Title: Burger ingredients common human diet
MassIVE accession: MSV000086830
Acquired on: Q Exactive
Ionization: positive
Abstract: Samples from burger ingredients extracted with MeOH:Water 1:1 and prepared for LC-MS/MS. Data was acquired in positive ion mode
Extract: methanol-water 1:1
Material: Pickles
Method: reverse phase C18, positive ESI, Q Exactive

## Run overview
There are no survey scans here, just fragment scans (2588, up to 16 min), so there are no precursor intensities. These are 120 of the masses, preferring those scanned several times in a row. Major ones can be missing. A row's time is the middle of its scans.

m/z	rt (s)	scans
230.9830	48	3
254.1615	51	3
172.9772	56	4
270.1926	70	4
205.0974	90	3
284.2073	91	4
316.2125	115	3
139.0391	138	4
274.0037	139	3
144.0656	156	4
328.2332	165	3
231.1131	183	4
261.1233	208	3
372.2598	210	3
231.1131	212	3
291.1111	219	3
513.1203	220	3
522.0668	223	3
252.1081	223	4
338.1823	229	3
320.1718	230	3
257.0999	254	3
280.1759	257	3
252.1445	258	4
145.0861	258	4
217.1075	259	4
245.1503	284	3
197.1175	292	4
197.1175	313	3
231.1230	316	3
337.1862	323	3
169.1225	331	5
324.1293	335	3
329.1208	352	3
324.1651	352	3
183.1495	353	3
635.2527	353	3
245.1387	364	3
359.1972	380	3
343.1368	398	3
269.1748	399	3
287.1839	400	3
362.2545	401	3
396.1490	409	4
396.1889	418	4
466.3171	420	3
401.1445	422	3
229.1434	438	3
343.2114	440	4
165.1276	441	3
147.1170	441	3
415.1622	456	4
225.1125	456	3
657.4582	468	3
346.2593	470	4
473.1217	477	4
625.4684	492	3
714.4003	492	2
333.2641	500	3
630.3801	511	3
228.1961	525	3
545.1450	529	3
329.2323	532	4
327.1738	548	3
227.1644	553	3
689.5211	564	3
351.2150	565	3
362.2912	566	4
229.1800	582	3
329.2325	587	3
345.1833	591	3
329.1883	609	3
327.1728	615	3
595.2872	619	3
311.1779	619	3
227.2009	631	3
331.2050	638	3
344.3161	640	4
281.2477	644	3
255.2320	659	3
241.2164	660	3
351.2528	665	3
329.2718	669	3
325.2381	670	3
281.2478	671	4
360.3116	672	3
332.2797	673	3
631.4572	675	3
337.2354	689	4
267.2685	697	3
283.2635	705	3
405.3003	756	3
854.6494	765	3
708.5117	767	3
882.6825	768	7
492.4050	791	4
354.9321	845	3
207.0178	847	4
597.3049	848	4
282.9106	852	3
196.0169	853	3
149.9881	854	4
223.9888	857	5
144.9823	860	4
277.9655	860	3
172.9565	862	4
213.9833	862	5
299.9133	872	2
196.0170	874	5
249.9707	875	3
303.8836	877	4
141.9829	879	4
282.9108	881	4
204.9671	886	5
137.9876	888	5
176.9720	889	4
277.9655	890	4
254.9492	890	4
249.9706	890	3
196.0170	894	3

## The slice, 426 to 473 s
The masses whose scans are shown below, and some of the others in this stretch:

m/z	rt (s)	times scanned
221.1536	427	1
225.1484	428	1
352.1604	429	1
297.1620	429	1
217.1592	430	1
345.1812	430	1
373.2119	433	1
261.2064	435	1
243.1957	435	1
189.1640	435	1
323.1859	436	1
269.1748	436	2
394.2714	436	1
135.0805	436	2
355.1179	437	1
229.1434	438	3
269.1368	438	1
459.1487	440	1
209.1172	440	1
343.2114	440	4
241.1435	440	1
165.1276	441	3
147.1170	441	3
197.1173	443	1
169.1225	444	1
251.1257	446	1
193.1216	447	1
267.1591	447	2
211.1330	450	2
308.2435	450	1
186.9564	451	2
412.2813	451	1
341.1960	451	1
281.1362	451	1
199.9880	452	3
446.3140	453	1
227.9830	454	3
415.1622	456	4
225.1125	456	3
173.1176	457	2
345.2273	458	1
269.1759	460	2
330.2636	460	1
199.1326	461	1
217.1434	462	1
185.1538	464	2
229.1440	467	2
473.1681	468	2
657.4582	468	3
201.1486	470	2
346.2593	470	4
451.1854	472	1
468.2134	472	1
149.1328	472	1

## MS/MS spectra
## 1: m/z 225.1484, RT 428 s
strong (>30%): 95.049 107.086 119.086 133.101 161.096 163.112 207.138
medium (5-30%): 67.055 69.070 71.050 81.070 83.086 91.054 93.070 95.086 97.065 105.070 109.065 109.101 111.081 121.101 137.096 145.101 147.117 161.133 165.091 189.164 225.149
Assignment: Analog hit: FA 18:2;O3 | [M+H-2H2O]+ | delta -68.0626 | -C5H8. Ion formula C13H21O3+. The scaffold is a hypothesis.
Peaks:
67.055 C5H7+
69.070 C5H9+
81.070 C6H9+
83.086 C6H11+
91.054 C7H7+
93.070 C7H9+
95.049 C6H7O+
95.086 C7H11+
97.065 C6H9O+
105.070 C8H9+
107.086 C8H11+
109.065 C7H9O+
109.101 C8H13+
119.086 C9H11+
137.096 C9H13O+
145.101 C11H13+
147.117 C11H15+
161.133 C12H17+
163.112 C11H15O+
207.138 C13H19O2+
225.149 C13H21O3+ (precursor)

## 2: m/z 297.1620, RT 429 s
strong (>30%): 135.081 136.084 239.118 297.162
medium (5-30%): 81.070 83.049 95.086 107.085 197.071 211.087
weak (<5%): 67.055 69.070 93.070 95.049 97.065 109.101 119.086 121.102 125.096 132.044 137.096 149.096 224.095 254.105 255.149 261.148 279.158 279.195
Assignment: By mass alone: 135.081 C9H11O+, 107.085 C8H11+, 95.086 C7H11+, 83.049 C5H7O+, 81.070 C6H9+. No formula scored well. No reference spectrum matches.

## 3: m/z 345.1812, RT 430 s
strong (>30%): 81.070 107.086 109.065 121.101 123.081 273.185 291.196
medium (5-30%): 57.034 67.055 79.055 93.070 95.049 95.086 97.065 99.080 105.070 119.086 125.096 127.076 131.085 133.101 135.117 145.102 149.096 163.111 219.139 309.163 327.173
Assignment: By mass alone: 149.096 C10H13O+, 145.102 C11H13+, 131.085 C10H11+, 127.076 C7H11O2+, 125.096 C8H13O+, 123.081 C8H11O+, 119.086 C9H11+, 109.065 C7H9O+, 107.086 C8H11+, 105.070 C8H9+, 99.080 C6H11O+, 97.065 C6H9O+, 95.086 C7H11+, 95.049 C6H7O+, 93.070 C7H9+, 81.070 C6H9+, 79.055 C6H7+, 67.055 C5H7+, 57.034 C3H5O+. No formula scored well. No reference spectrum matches.

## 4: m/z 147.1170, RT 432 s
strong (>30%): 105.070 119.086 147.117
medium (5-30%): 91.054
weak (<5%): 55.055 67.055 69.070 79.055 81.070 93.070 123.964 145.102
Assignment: The ion is C11H15+.
Peaks:
67.055 C5H7+
79.055 C6H7+
81.070 C6H9+
91.054 C7H7+
93.070 C7H9+
105.070 C8H9+
119.086 C9H11+
147.117 C11H15+ (precursor)

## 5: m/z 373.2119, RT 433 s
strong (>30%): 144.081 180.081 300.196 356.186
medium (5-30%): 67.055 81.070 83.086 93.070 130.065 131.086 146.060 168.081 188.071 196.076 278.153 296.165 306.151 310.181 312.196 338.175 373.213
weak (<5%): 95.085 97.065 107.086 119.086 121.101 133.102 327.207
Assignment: Likely formula C21H28N2O4 ([M+H]+, ion C21H29N2O4+).
Peaks:
67.055 C5H7+
81.070 C6H9+
83.086 C6H11+
93.070 C7H9+
95.085 C7H11+
97.065 C6H9O+
107.086 C8H11+
119.086 C9H11+
130.065 C9H8N+
131.086 C10H11+
144.081 C10H10N+
146.060 C9H8NO+
168.081 C12H10N+
180.081 C13H10N+
188.071 C11H10NO2+
196.076 C13H10NO+
278.153 C19H20NO+
296.165 C19H22NO2+
300.196 C19H26NO2+
310.181 C20H24NO2+
312.196 C20H26NO2+
327.207 C20H27N2O2+
338.175 C21H24NO3+
356.186 C21H26NO4+
373.213 C21H29N2O4+ (precursor)
Chance of each structure for C21H28N2O4 [M+H]+:
COC(=O)CCCCCCCC1NC(C(=O)O)Cc2c1[nH]c1ccccc21 (in silico), p=0.20
none of these, p=0.80

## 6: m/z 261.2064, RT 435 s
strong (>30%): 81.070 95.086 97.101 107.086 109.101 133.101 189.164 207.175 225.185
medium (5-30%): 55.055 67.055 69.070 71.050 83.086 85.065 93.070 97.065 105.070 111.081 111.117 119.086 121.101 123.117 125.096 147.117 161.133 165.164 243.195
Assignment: Likely formula C14H28O4 ([M+H]+, ion C14H29O4+).
Peaks:
55.055 C4H7+
67.055 C5H7+
69.070 C5H9+
71.050 C4H7O+
81.070 C6H9+
83.086 C6H11+
85.065 C5H9O+
93.070 C7H9+
95.086 C7H11+
97.065 C6H9O+
97.101 C7H13+
105.070 C8H9+
107.086 C8H11+
109.101 C8H13+
111.081 C7H11O+
111.117 C8H15+
119.086 C9H11+
123.117 C9H15+
125.096 C8H13O+
147.117 C11H15+
161.133 C12H17+
165.164 C12H21+
189.164 C14H21+
207.175 C14H23O+
225.185 C14H25O2+
243.195 C14H27O3+

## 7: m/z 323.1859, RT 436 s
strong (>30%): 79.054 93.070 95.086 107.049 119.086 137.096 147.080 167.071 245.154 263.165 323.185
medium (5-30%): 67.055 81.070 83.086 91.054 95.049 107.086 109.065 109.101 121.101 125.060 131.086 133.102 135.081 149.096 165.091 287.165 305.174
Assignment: The ion is C18H27O5+.
Peaks:
67.055 C5H7+
79.054 C6H7+
81.070 C6H9+
83.086 C6H11+
91.054 C7H7+
93.070 C7H9+
95.049 C6H7O+
95.086 C7H11+
107.049 C7H7O+
107.086 C8H11+
109.065 C7H9O+
109.101 C8H13+
119.086 C9H11+
125.060 C7H9O2+
131.086 C10H11+
135.081 C9H11O+
137.096 C9H13O+
147.080 C10H11O+
149.096 C10H13O+
165.091 C10H13O2+
167.071 C9H11O3+
245.154 C16H21O2+
263.165 C16H23O3+
287.165 C18H23O3+
305.174 C18H25O4+
323.185 C18H27O5+ (precursor)

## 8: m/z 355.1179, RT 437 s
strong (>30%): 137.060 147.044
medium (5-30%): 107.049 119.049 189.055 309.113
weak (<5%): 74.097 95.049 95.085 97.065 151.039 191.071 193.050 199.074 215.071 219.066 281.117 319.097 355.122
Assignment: The ion is C20H19O6+.
Peaks:
107.049 C7H7O+
119.049 C8H7O+
137.060 C8H9O2+
147.044 C9H7O2+
189.055 C11H9O3+
219.066 C12H11O4+
309.113 C19H17O4+
355.122 C20H19O6+ (precursor)

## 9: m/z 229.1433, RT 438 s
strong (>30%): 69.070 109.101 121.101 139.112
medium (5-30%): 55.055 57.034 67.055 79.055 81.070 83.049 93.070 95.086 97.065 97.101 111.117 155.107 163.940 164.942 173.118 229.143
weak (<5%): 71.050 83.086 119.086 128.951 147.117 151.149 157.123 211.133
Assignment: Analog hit: Sebacic acid | O=C(O)CCCCCCCCC(=O)O | [M+H-H2O]+ | delta +44.0262 | +C2H4O. That gives C12H21O4+. The link is tentative.
Peaks:
67.055 C5H7+
69.070 C5H9+
79.055 C6H7+
81.070 C6H9+
83.049 C5H7O+
93.070 C7H9+
95.086 C7H11+
97.065 C6H9O+
97.101 C7H13+
111.117 C8H15+
119.086 C9H11+
139.112 C9H15O+
157.123 C9H17O2+
211.133 C12H19O3+
229.143 C12H21O4+ (precursor)

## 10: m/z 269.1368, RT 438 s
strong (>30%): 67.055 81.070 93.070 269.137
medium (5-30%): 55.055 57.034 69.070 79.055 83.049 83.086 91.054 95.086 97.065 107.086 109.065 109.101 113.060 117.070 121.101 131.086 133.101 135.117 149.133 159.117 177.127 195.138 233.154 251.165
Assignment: Tentative composition C12H22NaO5+. The call may need more than this one scan.
Peaks:
55.055 C4H7+
57.034 C3H5O+
67.055 C5H7+
69.070 C5H9+
79.055 C6H7+
81.070 C6H9+
83.049 C5H7O+
83.086 C6H11+
91.054 C7H7+
93.070 C7H9+
95.086 C7H11+
97.065 C6H9O+
107.086 C8H11+
109.065 C7H9O+
109.101 C8H13+
113.060 C6H9O2+
117.070 C9H9+
131.086 C10H11+
149.133 C11H17+
177.127 C12H17O+
195.138 C12H19O2+
269.137 C12H22NaO5+ (precursor)

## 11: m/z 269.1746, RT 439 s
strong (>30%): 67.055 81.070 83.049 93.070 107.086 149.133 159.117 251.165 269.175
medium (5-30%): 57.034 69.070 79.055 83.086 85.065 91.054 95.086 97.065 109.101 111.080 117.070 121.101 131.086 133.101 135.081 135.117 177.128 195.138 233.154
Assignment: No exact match. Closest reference: FA 18:2;O3 ([M+H-H2O]+ 311.2217), shifted by -42.0470 (-C3H6). Ion formula C15H25O4+. The scaffold is a hypothesis.
Peaks:
67.055 C5H7+
69.070 C5H9+
79.055 C6H7+
81.070 C6H9+
83.049 C5H7O+
83.086 C6H11+
91.054 C7H7+
93.070 C7H9+
95.086 C7H11+
97.065 C6H9O+
107.086 C8H11+
109.101 C8H13+
111.080 C7H11O+
117.070 C9H9+
131.086 C10H11+
135.081 C9H11O+
149.133 C11H17+
159.117 C12H15+
177.128 C12H17O+
195.138 C12H19O2+
233.154 C15H21O2+
251.165 C15H23O3+
269.175 C15H25O4+ (precursor)

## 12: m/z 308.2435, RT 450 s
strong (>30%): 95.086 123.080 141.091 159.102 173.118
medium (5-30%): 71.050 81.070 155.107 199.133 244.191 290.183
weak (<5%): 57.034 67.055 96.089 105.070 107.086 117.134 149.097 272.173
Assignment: Likely formula C15H30O5 ([M+NH4]+, ion C15H34NO5+). A better scan would help confirm this.
Peaks:
71.050 C4H7O+
81.070 C6H9+
95.086 C7H11+
107.086 C8H11+
123.080 C8H11O+
141.091 C8H13O2+
149.097 C10H13O+
155.107 C9H15O2+
159.102 C8H15O3+
244.191 C13H26NO3+
Chance of each structure for C15H30O5 [M+NH4]+:
C=CCOCC(C)OCC(C)OCC(C)OCC(C)O, p=0.32
2-[2-[2-(2-prop-2-enoxypropoxy)propoxy]propoxy]propan-1-ol, C=CCOC(C)COC(C)COC(C)COC(C)CO, p=0.07
none of these, p=0.61

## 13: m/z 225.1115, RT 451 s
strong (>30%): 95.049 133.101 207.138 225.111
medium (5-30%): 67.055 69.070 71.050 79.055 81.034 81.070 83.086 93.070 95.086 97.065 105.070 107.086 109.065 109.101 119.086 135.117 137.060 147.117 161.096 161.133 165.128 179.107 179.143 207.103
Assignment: Neutral losses: CH2O2 to 179.107, CH2O2 + H2O to 161.096, C5H8O4 to 93.070, C6H10O4 to 79.055. By mass alone: 165.128 C11H17O+, 147.117 C11H15+, 119.086 C9H11+, 109.101 C8H13+, 109.065 C7H9O+, 107.086 C8H11+, 105.070 C8H9+, 97.065 C6H9O+, 95.086 C7H11+, 95.049 C6H7O+, 93.070 C7H9+, 83.086 C6H11+, 81.070 C6H9+, 81.034 C5H5O+, 79.055 C6H7+, 71.050 C4H7O+, 69.070 C5H9+, 67.055 C5H7+. No formula scored well. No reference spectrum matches.

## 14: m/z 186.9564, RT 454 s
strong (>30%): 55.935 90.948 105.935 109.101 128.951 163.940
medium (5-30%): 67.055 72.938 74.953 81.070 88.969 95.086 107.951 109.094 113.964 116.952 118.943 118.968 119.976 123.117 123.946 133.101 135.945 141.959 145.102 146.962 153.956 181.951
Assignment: Reads as inorganic or metal-containing ion.

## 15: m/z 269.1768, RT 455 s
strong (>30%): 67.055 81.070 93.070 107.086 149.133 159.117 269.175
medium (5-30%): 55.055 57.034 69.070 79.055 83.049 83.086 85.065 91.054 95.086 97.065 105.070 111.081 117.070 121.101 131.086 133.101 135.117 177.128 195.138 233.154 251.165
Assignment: By mass alone: 149.133 C11H17+, 111.081 C7H11O+, 107.086 C8H11+, 105.070 C8H9+, 97.065 C6H9O+, 95.086 C7H11+, 93.070 C7H9+, 91.054 C7H7+, 85.065 C5H9O+, 83.086 C6H11+, 83.049 C5H7O+, 81.070 C6H9+, 79.055 C6H7+, 69.070 C5H9+, 67.055 C5H7+, 57.034 C3H5O+, 55.055 C4H7+. Commonly read as 91.054 (benzyl or tropylium), though other structures fit. Candidate ion formulas, none certain: C16H21N4+, score 0.09. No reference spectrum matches.

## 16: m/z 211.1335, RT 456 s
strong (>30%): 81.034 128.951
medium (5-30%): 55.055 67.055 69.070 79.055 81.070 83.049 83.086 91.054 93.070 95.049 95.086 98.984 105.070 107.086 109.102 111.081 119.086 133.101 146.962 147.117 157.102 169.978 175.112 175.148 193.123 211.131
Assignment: Likely formula C12H18O3 ([M+H]+, ion C12H19O3+).
Peaks:
55.055 C4H7+
67.055 C5H7+
69.070 C5H9+
79.055 C6H7+
81.034 C5H5O+
81.070 C6H9+
83.049 C5H7O+
83.086 C6H11+
91.054 C7H7+
93.070 C7H9+
95.049 C6H7O+
95.086 C7H11+
105.070 C8H9+
107.086 C8H11+
109.102 C8H13+
111.081 C7H11O+
119.086 C9H11+
147.117 C11H15+
157.102 C12H13+
175.112 C12H15O+
193.123 C12H17O2+
211.131 C12H19O3+ (precursor)
Chance of each structure for C12H18O3 [M+H]+:
2-furan-octanoic acid, O=C(O)CCCCCCCc1ccco1, p=0.29
none of these, p=0.71

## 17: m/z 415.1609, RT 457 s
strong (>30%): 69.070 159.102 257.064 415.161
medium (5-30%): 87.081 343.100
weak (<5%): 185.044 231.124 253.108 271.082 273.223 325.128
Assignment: By mass alone: 159.102 C8H15O3+, 87.081 C5H11O+, 69.070 C5H9+. Candidate ion formulas, none certain: C20H23N4O6+, score 0.11. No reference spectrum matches.

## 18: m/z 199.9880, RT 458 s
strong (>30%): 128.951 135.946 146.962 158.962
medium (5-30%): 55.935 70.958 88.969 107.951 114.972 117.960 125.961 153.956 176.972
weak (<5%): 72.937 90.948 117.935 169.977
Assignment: Reads as inorganic or metal-containing ion.

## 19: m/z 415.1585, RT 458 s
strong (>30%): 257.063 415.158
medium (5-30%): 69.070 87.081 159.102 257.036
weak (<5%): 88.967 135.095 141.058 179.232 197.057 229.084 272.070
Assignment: By mass alone: 159.102 C8H15O3+, 87.081 C5H11O+, 69.070 C5H9+. No formula scored well. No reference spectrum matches.

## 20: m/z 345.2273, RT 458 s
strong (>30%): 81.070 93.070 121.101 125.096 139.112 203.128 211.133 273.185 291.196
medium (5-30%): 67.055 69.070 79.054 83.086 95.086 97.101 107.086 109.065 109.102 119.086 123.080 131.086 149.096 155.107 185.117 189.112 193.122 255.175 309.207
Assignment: Likely formula C18H32O6 ([M+H]+, ion C18H33O6+).
Peaks:
67.055 C5H7+
69.070 C5H9+
79.054 C6H7+
81.070 C6H9+
83.086 C6H11+
93.070 C7H9+
95.086 C7H11+
97.101 C7H13+
107.086 C8H11+
109.065 C7H9O+
109.102 C8H13+
119.086 C9H11+
123.080 C8H11O+
125.096 C8H13O+
131.086 C10H11+
139.112 C9H15O+
149.096 C10H13O+
155.107 C9H15O2+
185.117 C10H17O3+
189.112 C9H17O4+
203.128 C10H19O4+
211.133 C12H19O3+
255.175 C18H23O+
273.185 C18H25O2+
291.196 C18H27O3+
309.207 C18H29O4+
Chance of each structure for C18H32O6 [M+H]+:
delta14-9-PhytoF, CCC(O)C=CC(O)C1CC(O)C(CCCCCCCC(=O)O)O1, p=0.13
FA 18:2+4O, CCC(O)C1CC(O)C(C=CC(O)CCCCCCCC(=O)O)O1, p=0.08
delta10-13-PhytoF, CCC1OC(C(O)C=CC(O)CCCCCCCC(=O)O)CC1O, p=0.06
delta14-10-PhytoF, CCC(O)C=CC1OC(C(O)CCCCCCCC(=O)O)CC1O, p=0.04
none of these, p=0.69

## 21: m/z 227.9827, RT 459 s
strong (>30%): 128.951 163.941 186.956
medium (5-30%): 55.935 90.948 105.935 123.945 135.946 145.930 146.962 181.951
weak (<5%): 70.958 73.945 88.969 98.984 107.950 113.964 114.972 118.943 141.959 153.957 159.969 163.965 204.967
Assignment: Reads as inorganic or metal-containing ion.

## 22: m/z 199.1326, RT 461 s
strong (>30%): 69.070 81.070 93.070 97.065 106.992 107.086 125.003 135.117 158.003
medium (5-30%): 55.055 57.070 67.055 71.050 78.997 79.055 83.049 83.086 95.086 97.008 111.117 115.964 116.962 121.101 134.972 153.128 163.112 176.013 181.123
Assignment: The ion is C11H19O3+.
Peaks:
55.055 C4H7+
57.070 C4H9+
67.055 C5H7+
69.070 C5H9+
71.050 C4H7O+
79.055 C6H7+
81.070 C6H9+
83.049 C5H7O+
83.086 C6H11+
93.070 C7H9+
95.086 C7H11+
97.065 C6H9O+
107.086 C8H11+
111.117 C8H15+
153.128 C10H17O+
163.112 C11H15O+
181.123 C11H17O2+
Chance of each structure:
Undecanedioic acid, O=C(O)CCCCCCCCCC(=O)O as [M+H-H2O]+, p=0.21
O=C1CCCCCCCCCOC1=O as [M+H]+ (in silico), p=0.04
none of these, p=0.75

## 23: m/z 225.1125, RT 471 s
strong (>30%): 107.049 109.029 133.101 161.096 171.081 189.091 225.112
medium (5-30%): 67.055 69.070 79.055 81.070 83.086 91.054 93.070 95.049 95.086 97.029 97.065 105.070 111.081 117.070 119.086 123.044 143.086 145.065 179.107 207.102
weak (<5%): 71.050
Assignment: The ion is C12H17O4+.
Peaks:
67.055 C5H7+
69.070 C5H9+
71.050 C4H7O+
79.055 C6H7+
81.070 C6H9+
83.086 C6H11+
91.054 C7H7+
93.070 C7H9+
95.049 C6H7O+
95.086 C7H11+
97.029 C5H5O2+
97.065 C6H9O+
105.070 C8H9+
107.049 C7H7O+
109.029 C6H5O2+
111.081 C7H11O+
117.070 C9H9+
119.086 C9H11+
123.044 C7H7O2+
143.086 C11H11+
145.065 C10H9O+
161.096 C11H13O+
171.081 C12H11O+
179.107 C11H15O2+
189.091 C12H13O2+
207.102 C12H15O3+
225.112 C12H17O4+ (precursor)

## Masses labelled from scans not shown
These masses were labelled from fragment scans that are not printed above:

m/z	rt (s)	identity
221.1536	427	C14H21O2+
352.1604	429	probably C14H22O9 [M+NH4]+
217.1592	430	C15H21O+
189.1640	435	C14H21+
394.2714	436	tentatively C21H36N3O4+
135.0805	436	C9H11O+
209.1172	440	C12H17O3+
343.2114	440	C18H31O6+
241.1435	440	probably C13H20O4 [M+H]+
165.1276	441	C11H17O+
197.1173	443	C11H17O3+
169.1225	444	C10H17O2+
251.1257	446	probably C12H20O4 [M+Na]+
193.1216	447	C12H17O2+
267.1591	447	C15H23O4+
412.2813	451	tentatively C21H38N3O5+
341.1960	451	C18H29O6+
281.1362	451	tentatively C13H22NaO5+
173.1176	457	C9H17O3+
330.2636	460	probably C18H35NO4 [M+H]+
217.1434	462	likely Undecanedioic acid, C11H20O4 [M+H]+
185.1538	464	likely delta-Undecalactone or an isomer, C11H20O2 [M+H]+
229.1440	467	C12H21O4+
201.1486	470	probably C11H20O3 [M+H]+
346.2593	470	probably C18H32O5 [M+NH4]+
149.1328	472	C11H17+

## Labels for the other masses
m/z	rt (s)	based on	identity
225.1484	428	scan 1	C13H21O3+
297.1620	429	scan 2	no label
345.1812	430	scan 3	no label
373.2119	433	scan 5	probably C21H28N2O4 [M+H]+
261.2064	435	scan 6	probably C14H28O4 [M+H]+
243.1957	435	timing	probably [M+H-H2O]+ of the molecule that gives 261.2064 (C14H28O4)
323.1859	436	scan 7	C18H27O5+
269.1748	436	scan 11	C15H25O4+
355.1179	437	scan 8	C20H19O6+
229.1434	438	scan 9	C12H21O4+
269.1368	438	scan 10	tentatively C12H22NaO5+
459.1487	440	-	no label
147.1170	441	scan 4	C11H15+
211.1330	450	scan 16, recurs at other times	probably C12H18O3 [M+H]+ (perhaps background, or a peak's tail)
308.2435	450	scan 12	probably C15H30O5 [M+NH4]+
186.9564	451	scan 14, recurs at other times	probably an inorganic or metal-containing ion (perhaps background, or a peak's tail)
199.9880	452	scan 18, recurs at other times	probably an inorganic or metal-containing ion (perhaps background, or a peak's tail)
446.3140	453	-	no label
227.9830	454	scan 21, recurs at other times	probably an inorganic or metal-containing ion (perhaps background, or a peak's tail)
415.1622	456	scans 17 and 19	no label
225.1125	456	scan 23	C12H17O4+
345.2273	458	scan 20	probably C18H32O6 [M+H]+
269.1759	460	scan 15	no label
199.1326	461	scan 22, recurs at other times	C11H19O3+ (perhaps background, or a peak's tail)
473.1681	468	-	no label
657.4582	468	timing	probably [2M+H]+ of the molecule that gives 346.2593 (C18H32O5)
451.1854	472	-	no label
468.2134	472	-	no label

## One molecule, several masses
- At 435 s, 2 masses probably come from one molecule, C14H28O4: 261.2064 [M+H]+ and 243.1957 [M+H-H2O]+.
- At 470 s, 2 masses probably come from one molecule, C18H32O5: 346.2593 [M+NH4]+ and 657.4582 [2M+H]+.